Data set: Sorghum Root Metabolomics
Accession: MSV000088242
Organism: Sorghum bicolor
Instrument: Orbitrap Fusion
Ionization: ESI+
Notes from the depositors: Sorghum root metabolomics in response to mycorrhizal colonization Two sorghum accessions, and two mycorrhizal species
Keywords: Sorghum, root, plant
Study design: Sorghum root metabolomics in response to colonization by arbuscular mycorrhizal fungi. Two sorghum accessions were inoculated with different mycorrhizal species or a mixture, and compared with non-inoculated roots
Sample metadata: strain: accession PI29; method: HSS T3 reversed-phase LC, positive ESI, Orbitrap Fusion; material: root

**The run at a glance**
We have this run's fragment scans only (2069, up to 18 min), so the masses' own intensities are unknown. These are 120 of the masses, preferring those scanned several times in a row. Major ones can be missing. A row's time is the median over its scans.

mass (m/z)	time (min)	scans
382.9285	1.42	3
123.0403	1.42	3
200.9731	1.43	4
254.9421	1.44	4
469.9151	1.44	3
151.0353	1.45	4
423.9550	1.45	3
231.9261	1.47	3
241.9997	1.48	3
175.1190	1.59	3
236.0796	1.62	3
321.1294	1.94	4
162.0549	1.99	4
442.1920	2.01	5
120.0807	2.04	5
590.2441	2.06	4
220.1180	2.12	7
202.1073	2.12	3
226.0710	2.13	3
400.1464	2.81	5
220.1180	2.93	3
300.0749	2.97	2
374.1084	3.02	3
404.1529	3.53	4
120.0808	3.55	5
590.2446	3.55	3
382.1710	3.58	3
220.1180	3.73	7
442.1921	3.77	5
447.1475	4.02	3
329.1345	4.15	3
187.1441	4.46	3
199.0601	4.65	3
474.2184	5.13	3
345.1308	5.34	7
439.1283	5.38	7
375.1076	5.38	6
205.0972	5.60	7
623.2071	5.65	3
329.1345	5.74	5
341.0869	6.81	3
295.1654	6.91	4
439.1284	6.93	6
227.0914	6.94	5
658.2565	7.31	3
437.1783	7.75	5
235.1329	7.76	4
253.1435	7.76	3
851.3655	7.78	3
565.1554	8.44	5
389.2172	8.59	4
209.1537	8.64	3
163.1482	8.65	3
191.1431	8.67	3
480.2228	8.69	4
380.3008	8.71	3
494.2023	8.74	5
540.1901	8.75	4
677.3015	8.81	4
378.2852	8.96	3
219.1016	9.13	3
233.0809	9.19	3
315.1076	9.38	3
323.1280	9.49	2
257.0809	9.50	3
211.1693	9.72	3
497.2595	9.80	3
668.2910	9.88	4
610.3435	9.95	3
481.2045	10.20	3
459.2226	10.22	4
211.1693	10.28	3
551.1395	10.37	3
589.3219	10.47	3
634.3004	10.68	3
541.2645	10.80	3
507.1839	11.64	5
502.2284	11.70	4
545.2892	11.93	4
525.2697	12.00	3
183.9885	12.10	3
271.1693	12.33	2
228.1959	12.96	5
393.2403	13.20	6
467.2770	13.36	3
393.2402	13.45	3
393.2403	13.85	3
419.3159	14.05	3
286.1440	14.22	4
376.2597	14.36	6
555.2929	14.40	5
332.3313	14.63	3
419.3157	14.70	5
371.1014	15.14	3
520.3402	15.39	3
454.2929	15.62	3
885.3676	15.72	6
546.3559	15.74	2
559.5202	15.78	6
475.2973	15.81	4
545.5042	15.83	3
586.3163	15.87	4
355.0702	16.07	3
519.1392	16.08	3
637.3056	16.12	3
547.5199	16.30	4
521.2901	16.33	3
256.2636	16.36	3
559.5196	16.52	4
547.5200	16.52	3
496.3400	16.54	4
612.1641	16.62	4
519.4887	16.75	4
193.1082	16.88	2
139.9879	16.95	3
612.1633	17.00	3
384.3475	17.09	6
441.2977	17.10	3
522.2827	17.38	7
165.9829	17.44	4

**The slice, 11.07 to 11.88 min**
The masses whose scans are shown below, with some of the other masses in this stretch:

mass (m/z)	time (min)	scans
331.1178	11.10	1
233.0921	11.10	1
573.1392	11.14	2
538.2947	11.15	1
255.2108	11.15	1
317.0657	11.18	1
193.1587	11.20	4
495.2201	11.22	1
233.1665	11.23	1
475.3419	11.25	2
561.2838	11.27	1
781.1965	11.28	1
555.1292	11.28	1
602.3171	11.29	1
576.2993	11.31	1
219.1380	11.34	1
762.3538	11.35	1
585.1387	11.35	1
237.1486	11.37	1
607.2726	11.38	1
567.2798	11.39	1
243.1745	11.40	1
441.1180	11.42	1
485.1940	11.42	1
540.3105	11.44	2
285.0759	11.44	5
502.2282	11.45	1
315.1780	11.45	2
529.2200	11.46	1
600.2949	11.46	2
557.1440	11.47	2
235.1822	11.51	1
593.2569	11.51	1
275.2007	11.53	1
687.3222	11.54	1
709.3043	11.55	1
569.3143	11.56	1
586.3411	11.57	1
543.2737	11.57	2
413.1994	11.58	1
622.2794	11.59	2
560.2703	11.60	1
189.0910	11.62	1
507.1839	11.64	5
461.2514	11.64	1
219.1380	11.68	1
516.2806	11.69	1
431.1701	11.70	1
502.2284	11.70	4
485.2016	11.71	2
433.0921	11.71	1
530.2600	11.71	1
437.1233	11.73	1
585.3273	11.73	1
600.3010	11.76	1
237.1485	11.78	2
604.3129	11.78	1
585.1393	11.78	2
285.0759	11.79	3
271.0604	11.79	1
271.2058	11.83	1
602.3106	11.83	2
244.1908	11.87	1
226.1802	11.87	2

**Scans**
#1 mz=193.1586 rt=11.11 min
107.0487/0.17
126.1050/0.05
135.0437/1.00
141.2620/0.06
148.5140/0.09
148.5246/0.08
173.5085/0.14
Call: Tentative composition C13H21O+. Some main peaks are unassigned, so the spectrum may be mixed.

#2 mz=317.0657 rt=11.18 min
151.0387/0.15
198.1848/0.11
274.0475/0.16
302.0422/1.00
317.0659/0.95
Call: The ion is C16H13O7+.
Fragment ions: 151.0387: C8H7O3+ (C8H6O4 lost); 302.0422: C15H10O7+•; 317.0659: C16H13O7+ (precursor)

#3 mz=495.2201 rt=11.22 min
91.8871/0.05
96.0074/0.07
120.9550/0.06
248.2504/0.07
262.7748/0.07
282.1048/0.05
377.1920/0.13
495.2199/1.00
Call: The ion is C23H36NaO10+. This scan alone may not settle the call.

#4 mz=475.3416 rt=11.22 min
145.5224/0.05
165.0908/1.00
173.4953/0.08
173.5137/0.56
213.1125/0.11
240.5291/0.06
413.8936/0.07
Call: Tentative composition C29H47O5+.
Fragment ions: 165.0908: C10H13O2+; 213.1125: C11H17O4+

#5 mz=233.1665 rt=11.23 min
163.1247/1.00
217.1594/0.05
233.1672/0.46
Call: Tentative composition C12H26O2P+. This scan alone may not settle the call.

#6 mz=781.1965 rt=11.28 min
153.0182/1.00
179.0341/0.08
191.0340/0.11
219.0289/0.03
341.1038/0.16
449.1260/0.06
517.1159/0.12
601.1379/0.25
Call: Tentative composition C38H37O18+.
Fragment ions: 153.0182: C7H5O4+; 179.0341: C9H7O4+; 191.0340: C10H7O4+; 517.1159: C21H25O15+; 601.1379: C25H29O17+ (C13H8O lost)

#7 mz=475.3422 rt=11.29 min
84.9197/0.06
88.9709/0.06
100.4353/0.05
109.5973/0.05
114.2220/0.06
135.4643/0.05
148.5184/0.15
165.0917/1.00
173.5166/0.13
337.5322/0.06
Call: Tentative composition C29H47O5+.

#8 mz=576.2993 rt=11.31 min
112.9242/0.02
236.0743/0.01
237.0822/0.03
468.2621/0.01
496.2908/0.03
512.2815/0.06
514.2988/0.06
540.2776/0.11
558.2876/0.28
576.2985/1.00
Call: Mass differences fit H2O to 558.2876, CH2O2 + H2O to 512.2815. No confident formula. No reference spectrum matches.

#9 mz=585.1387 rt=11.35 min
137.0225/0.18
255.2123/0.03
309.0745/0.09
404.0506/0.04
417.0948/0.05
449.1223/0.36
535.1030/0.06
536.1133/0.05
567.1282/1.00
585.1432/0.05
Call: Tentative composition C32H25O11+.
Fragment ions: 137.0225: C7H5O3+; 309.0745: C18H13O5+; 417.0948: C24H17O7+ (C8H8O4 lost); 449.1223: C25H21O8+ (C7H4O3 lost); 567.1282: C32H23O10+ (H2O lost); 585.1432: C32H25O11+ (precursor)

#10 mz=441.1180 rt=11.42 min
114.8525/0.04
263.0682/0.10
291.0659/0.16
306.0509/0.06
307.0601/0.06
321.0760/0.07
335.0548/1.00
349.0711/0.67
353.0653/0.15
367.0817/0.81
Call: Likely formula C23H20O9 ([M+H]+, ion C23H21O9+).

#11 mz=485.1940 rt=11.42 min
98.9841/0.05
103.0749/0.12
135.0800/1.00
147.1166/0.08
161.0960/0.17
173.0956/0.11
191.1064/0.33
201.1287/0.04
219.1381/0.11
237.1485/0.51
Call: Fragments with one fitting formula: 147.1166 C11H15+, 135.0800 C9H11O+, 103.0749 C5H11O2+. No confident formula. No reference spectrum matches.

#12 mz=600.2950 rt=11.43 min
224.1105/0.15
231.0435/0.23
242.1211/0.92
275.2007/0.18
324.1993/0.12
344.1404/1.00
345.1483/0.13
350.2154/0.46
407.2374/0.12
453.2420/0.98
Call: No confident formula. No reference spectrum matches.

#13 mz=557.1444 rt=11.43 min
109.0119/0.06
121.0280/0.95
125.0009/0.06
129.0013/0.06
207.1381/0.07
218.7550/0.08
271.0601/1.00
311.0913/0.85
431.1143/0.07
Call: Likely formula C31H24O10 ([M+H]+, ion C31H25O10+).
Fragment ions: 109.0119: C2H5O5+; 121.0280: C7H5O2+; 271.0601: C15H11O5+; 311.0913: C18H15O5+

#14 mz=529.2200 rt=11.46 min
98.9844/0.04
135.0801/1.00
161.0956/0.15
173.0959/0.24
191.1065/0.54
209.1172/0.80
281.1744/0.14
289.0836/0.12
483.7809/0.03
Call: Candidate ion formulas, none certain: C25H38O10P+ 0.68; C30H34NaO7+ 0.16. If right, neutral C25H37O10P, [M+H]+. Under C25H38O10P+: assigned ions: 289.0836 C12H18O6P+, 281.1744 C16H25O4+, 209.1172 C12H17O3+, 191.1065 C12H15O2+, 173.0959 C12H13O+, 161.0956 C11H13O+, 135.0801 C9H11O+. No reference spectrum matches.

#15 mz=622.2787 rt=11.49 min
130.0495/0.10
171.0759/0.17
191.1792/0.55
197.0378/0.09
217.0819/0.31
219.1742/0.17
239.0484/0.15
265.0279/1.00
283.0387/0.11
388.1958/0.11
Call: Fragments with one fitting formula: 171.0759 C7H11N2O3+, 130.0495 C5H8NO3+. No confident formula. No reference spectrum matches.

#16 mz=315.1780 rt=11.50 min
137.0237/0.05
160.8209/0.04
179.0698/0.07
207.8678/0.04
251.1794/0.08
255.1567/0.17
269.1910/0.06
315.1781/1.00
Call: Likely formula C14H28O6 ([M+Na]+, ion C14H28NaO6+).

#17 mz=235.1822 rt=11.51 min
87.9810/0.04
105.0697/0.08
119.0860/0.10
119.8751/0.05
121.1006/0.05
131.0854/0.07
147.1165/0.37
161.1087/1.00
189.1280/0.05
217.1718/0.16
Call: Tentative composition C12H28O2P+. This spectrum alone may not be enough to confirm it.

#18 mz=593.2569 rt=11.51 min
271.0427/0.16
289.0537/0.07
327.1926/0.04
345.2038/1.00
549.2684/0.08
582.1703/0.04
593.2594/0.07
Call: Likely formula C28H42O12 ([M+Na]+, ion C28H42NaO12+).

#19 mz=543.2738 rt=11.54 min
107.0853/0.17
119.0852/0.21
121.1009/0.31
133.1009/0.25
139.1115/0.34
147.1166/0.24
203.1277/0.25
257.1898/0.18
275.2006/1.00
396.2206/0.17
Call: Fragments with one fitting formula: 147.1166 C11H15+, 139.1115 C9H15O+, 133.1009 C10H13+, 121.1009 C9H13+, 119.0852 C9H11+, 107.0853 C8H11+. No confident formula. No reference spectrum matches.

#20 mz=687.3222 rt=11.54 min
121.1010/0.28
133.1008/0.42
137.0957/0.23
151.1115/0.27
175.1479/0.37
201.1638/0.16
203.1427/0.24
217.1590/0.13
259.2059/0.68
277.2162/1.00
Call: Fragments with one fitting formula: 151.1115 C10H15O+, 137.0957 C9H13O+, 133.1008 C10H13+, 121.1010 C9H13+. No confident formula. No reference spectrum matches.

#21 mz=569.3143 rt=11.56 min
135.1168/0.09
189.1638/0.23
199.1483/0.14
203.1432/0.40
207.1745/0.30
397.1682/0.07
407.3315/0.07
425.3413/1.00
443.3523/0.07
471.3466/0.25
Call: Likely formula C30H48O8S ([M+H]+, ion C30H49O8S+).
Fragment ions: 135.1168: C10H15+; 189.1638: C14H21+; 199.1483: C15H19+; 203.1432: C14H19O+; 207.1745: C14H23O+; 425.3413: C29H45O2+ (CH4O6S lost); 471.3466: C30H47O4+ (H2O4S lost)

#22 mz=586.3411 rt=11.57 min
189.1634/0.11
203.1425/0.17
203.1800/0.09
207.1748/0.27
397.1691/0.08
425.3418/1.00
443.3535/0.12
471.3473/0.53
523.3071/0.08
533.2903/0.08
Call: Appears at about the same time as scan 21, and together they fit one molecule, C30H48O8S, as [M+H]+ there and [M+NH4]+ here. The ion is then C30H52NO8S+.

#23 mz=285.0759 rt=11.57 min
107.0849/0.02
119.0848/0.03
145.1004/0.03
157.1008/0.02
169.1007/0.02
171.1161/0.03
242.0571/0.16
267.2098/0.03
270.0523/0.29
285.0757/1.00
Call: Tentatively Acacetin, COc1ccc(-c2cc(=O)c3c(O)cc(O)cc3o2)cc1 or a related isomer (C16H12O5, [M+H]+).
Fragment ions: 169.1007: C13H13+ (C3O5 lost); 242.0571: C14H10O4+•; 270.0523: C15H10O5+•; 285.0757: C16H13O5+ (precursor)
Ranked candidates for C16H12O5 [M+H]+: Acacetin, COc1ccc(-c2cc(=O)c3c(O)cc(O)cc3o2)cc1, p=10%; Genkwanin, COc1cc(O)c2c(=O)cc(-c3ccc(O)cc3)oc2c1, p=8%; none of these, p=82%

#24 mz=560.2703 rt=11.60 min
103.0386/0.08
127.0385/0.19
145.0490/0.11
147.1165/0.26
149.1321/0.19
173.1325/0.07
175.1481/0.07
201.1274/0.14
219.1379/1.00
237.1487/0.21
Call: Likely formula C26H38O12 ([M+NH4]+, ion C26H42NO12+).
Fragment ions: 103.0386: C4H7O3+; 127.0385: C6H7O3+; 145.0490: C6H9O4+; 147.1165: C11H15+; 149.1321: C11H17+; 173.1325: C13H17+; 175.1481: C13H19+; 201.1274: C14H17O+; 219.1379: C14H19O2+; 237.1487: C14H21O3+

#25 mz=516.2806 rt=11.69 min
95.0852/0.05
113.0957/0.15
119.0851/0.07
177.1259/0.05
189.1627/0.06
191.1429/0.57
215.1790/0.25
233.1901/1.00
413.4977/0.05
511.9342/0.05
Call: Tentative composition C25H42NO10+.
Fragment ions: 95.0852: C7H11+; 113.0957: C7H13O+; 119.0851: C9H11+; 177.1259: C12H17O+; 189.1627: C14H21+; 191.1429: C13H19O+; 215.1790: C16H23+; 233.1901: C16H25O+

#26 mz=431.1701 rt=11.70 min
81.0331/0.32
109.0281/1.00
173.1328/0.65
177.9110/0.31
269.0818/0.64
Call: Tentative composition C23H27O8+.
Fragment ions: 81.0331: C5H5O+; 109.0281: C6H5O2+; 173.1328: C13H17+

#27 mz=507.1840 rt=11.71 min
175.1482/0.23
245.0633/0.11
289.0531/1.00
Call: Tentative composition C23H32NaO11+.
Fragment ions: 175.1482: C13H19+; 245.0633: C8H14NaO7+; 289.0531: C9H14NaO9+

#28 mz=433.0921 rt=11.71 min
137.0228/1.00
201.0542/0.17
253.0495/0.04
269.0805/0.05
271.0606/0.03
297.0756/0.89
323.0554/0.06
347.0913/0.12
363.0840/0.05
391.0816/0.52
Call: Likely formula C24H16O8 ([M+H]+, ion C24H17O8+).
Fragment ions: 137.0228: C7H5O3+; 201.0542: C12H9O3+; 269.0805: C16H13O4+ (C8H4O4 lost); 297.0756: C17H13O5+ (C7H4O3 lost); 347.0913: C21H15O5+ (C3H2O3 lost)

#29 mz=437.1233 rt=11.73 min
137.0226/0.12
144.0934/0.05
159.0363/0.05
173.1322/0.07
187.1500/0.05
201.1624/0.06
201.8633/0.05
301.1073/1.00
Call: Fragments with one fitting formula: 173.1322 C13H17+, 137.0226 C7H5O3+. No confident formula. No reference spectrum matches.

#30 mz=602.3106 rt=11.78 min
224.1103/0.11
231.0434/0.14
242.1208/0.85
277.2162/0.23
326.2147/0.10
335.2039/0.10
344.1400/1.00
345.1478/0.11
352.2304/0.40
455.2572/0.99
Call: Tentative composition C28H48N3O9S+. This spectrum alone may not be enough to confirm it.
Fragment ions: 224.1103: C12H18NOS+; 242.1208: C12H20NO2S+; 277.2162: C18H29O2+; 326.2147: C18H32NO2S+; 344.1400: C15H24N2O5S+•; 345.1478: C15H25N2O5S+; 352.2304: C20H34NO2S+; 455.2572: C23H39N2O5S+ (C5H9NO4 lost)

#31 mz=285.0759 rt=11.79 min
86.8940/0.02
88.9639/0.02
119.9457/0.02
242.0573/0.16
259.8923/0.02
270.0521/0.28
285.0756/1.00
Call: Likely formula C16H12O5 ([M+H]+, ion C16H13O5+).
Fragment ions: 242.0573: C14H10O4+•; 270.0521: C15H10O5+•; 285.0756: C16H13O5+ (precursor)
Ranked candidates: 2-(3-hydroxy-4-methoxyphenyl)chromenylium-5,7-diol, COc1ccc(-c2ccc3c(O)cc(O)cc3[o+]2)cc1O as [M]+, p=17%; Obtusifolin, COc1c(O)c(C)cc2c1C(=O)c1c(O)cccc1C2=O as [M+H]+, p=6%; none of these, p=77%

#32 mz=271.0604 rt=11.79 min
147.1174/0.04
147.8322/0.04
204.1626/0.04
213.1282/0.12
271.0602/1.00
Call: Tentative composition C15H11O5+. May be an in-source fragment.

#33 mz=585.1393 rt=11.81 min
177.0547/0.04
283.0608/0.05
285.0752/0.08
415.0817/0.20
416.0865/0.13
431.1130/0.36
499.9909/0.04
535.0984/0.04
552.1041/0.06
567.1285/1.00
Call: Likely formula C32H24O11 ([M+H]+, ion C32H25O11+).
Fragment ions: 177.0547: C10H9O3+; 285.0752: C16H13O5+; 567.1285: C32H23O10+ (H2O lost)

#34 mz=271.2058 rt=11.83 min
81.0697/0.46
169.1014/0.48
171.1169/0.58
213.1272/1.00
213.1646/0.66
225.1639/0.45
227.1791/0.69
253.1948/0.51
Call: Tentatively Dehydroepiandrosterone, CC12CCC3C(CC=C4CC(O)CCC43C)C1CCC2=O (C19H28O2, [M+H-H2O]+). Likely class: Prenol lipids.
Fragment ions: 81.0697: C6H9+ (C13H18O lost); 169.1014: C13H13+ (C6H14O lost); 171.1169: C13H15+ (C6H12O lost); 213.1272: C15H17O+ (C4H10 lost); 225.1639: C17H21+ (C2H6O lost); 227.1791: C17H23+ (C2H4O lost); 253.1948: C19H25+ (H2O lost)
Ranked candidates: Dehydroepiandrosterone, CC12CCC3C(CC=C4CC(O)CCC43C)C1CCC2=O as [M+H-H2O]+, p=56%; CC12CCCCC1=CCC1C2=CCC2(C)C(=O)CCC12 as [M+H]+, p=16%; CC(=O)C1(C)CCCC2(C)c3cc(C)ccc3CCC12 as [M+H]+, p=5%; none of these, p=23%

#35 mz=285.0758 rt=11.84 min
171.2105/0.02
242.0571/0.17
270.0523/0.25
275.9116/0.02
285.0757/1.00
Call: Likely formula C16H12O5 ([M+H]+, ion C16H13O5+).
Fragment ions: 242.0571: C14H10O4+•; 270.0523: C15H10O5+•; 285.0757: C16H13O5+ (precursor)
Ranked candidates: Acacetin, COc1ccc(-c2cc(=O)c3c(O)cc(O)cc3o2)cc1 as [M+H]+, p=34%; 2-(3-hydroxy-4-methoxyphenyl)chromenylium-5,7-diol, COc1ccc(-c2ccc3c(O)cc(O)cc3[o+]2)cc1O as [M]+, p=8%; none of these, p=58%

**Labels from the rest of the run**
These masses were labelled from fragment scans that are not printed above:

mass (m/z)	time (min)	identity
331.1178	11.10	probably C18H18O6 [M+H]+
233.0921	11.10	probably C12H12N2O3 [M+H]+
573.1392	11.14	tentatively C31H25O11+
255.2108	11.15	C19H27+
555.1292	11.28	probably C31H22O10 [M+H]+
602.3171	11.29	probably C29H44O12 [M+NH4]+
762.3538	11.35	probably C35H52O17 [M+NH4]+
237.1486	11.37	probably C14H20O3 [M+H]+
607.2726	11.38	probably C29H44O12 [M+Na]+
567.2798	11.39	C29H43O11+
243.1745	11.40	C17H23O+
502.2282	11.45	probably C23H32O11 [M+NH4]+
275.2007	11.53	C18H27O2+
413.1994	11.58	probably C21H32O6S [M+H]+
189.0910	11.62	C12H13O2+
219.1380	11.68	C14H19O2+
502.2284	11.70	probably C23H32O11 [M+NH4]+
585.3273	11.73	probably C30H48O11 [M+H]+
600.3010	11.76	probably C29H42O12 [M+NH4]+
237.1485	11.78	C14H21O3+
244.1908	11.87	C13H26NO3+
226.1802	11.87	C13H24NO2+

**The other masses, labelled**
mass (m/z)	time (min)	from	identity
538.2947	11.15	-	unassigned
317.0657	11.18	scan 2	C16H13O7+
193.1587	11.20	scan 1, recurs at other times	tentatively C13H21O+ (the spectrum may be mixed) (perhaps background, or a peak's tail)
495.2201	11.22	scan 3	probably C23H36NaO10+
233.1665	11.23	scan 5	tentatively C12H26O2P+
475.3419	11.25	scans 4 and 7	tentatively C29H47O5+
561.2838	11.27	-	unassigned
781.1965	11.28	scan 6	tentatively C38H37O18+
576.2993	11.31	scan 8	unassigned
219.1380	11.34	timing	probably [M+H-H2O]+ of the molecule that gives 237.1486 (C14H20O3)
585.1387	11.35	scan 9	tentatively C32H25O11+
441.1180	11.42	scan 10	probably C23H20O9 [M+H]+
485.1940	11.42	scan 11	unassigned
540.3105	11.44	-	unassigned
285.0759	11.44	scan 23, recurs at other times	tentatively Acacetin or an isomer, C16H12O5 [M+H]+ (perhaps background, or a peak's tail)
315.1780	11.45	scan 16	probably C14H28O6 [M+Na]+
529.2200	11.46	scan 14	unassigned
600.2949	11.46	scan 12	unassigned
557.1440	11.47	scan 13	probably C31H24O10 [M+H]+
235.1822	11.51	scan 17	tentatively C12H28O2P+
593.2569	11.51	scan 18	probably C28H42O12 [M+Na]+
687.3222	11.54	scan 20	unassigned
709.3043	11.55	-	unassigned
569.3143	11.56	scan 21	probably C30H48O8S [M+H]+
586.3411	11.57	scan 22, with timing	probably [M+NH4]+ of the molecule that gives 569.3143 (C30H48O8S)
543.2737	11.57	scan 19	unassigned
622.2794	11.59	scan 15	unassigned
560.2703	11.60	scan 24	probably C26H38O12 [M+NH4]+
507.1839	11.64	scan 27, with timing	probably [M+Na]+ of the molecule that gives 502.2284 (C23H32O11)
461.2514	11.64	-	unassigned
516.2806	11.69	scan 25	tentatively C25H42NO10+
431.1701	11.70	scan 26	tentatively C23H27O8+
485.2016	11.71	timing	probably [M+H]+ of the molecule that gives 502.2284 (C23H32O11)
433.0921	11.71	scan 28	probably C24H16O8 [M+H]+
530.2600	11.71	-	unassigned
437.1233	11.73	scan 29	unassigned
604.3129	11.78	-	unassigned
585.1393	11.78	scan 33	probably C32H24O11 [M+H]+
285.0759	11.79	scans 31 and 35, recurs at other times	probably C16H12O5 [M+H]+ (perhaps background, or a peak's tail)
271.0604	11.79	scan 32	tentatively C15H11O5+
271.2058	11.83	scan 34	tentatively Dehydroepiandrosterone, C19H28O2 [M+H-H2O]+
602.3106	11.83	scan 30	tentatively C28H48N3O9S+

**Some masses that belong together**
- At 11.37 min, 2 masses probably come from one molecule, C14H20O3: 237.1486 [M+H]+ and 219.1380 [M+H-H2O]+.
- At 11.56 min, 2 masses probably come from one molecule, C30H48O8S: 569.3143 [M+H]+ and 586.3411 [M+NH4]+.
- At 11.70 min, 3 masses probably come from one molecule, C23H32O11: 502.2284 [M+NH4]+, 485.2016 [M+H]+ and 507.1839 [M+Na]+.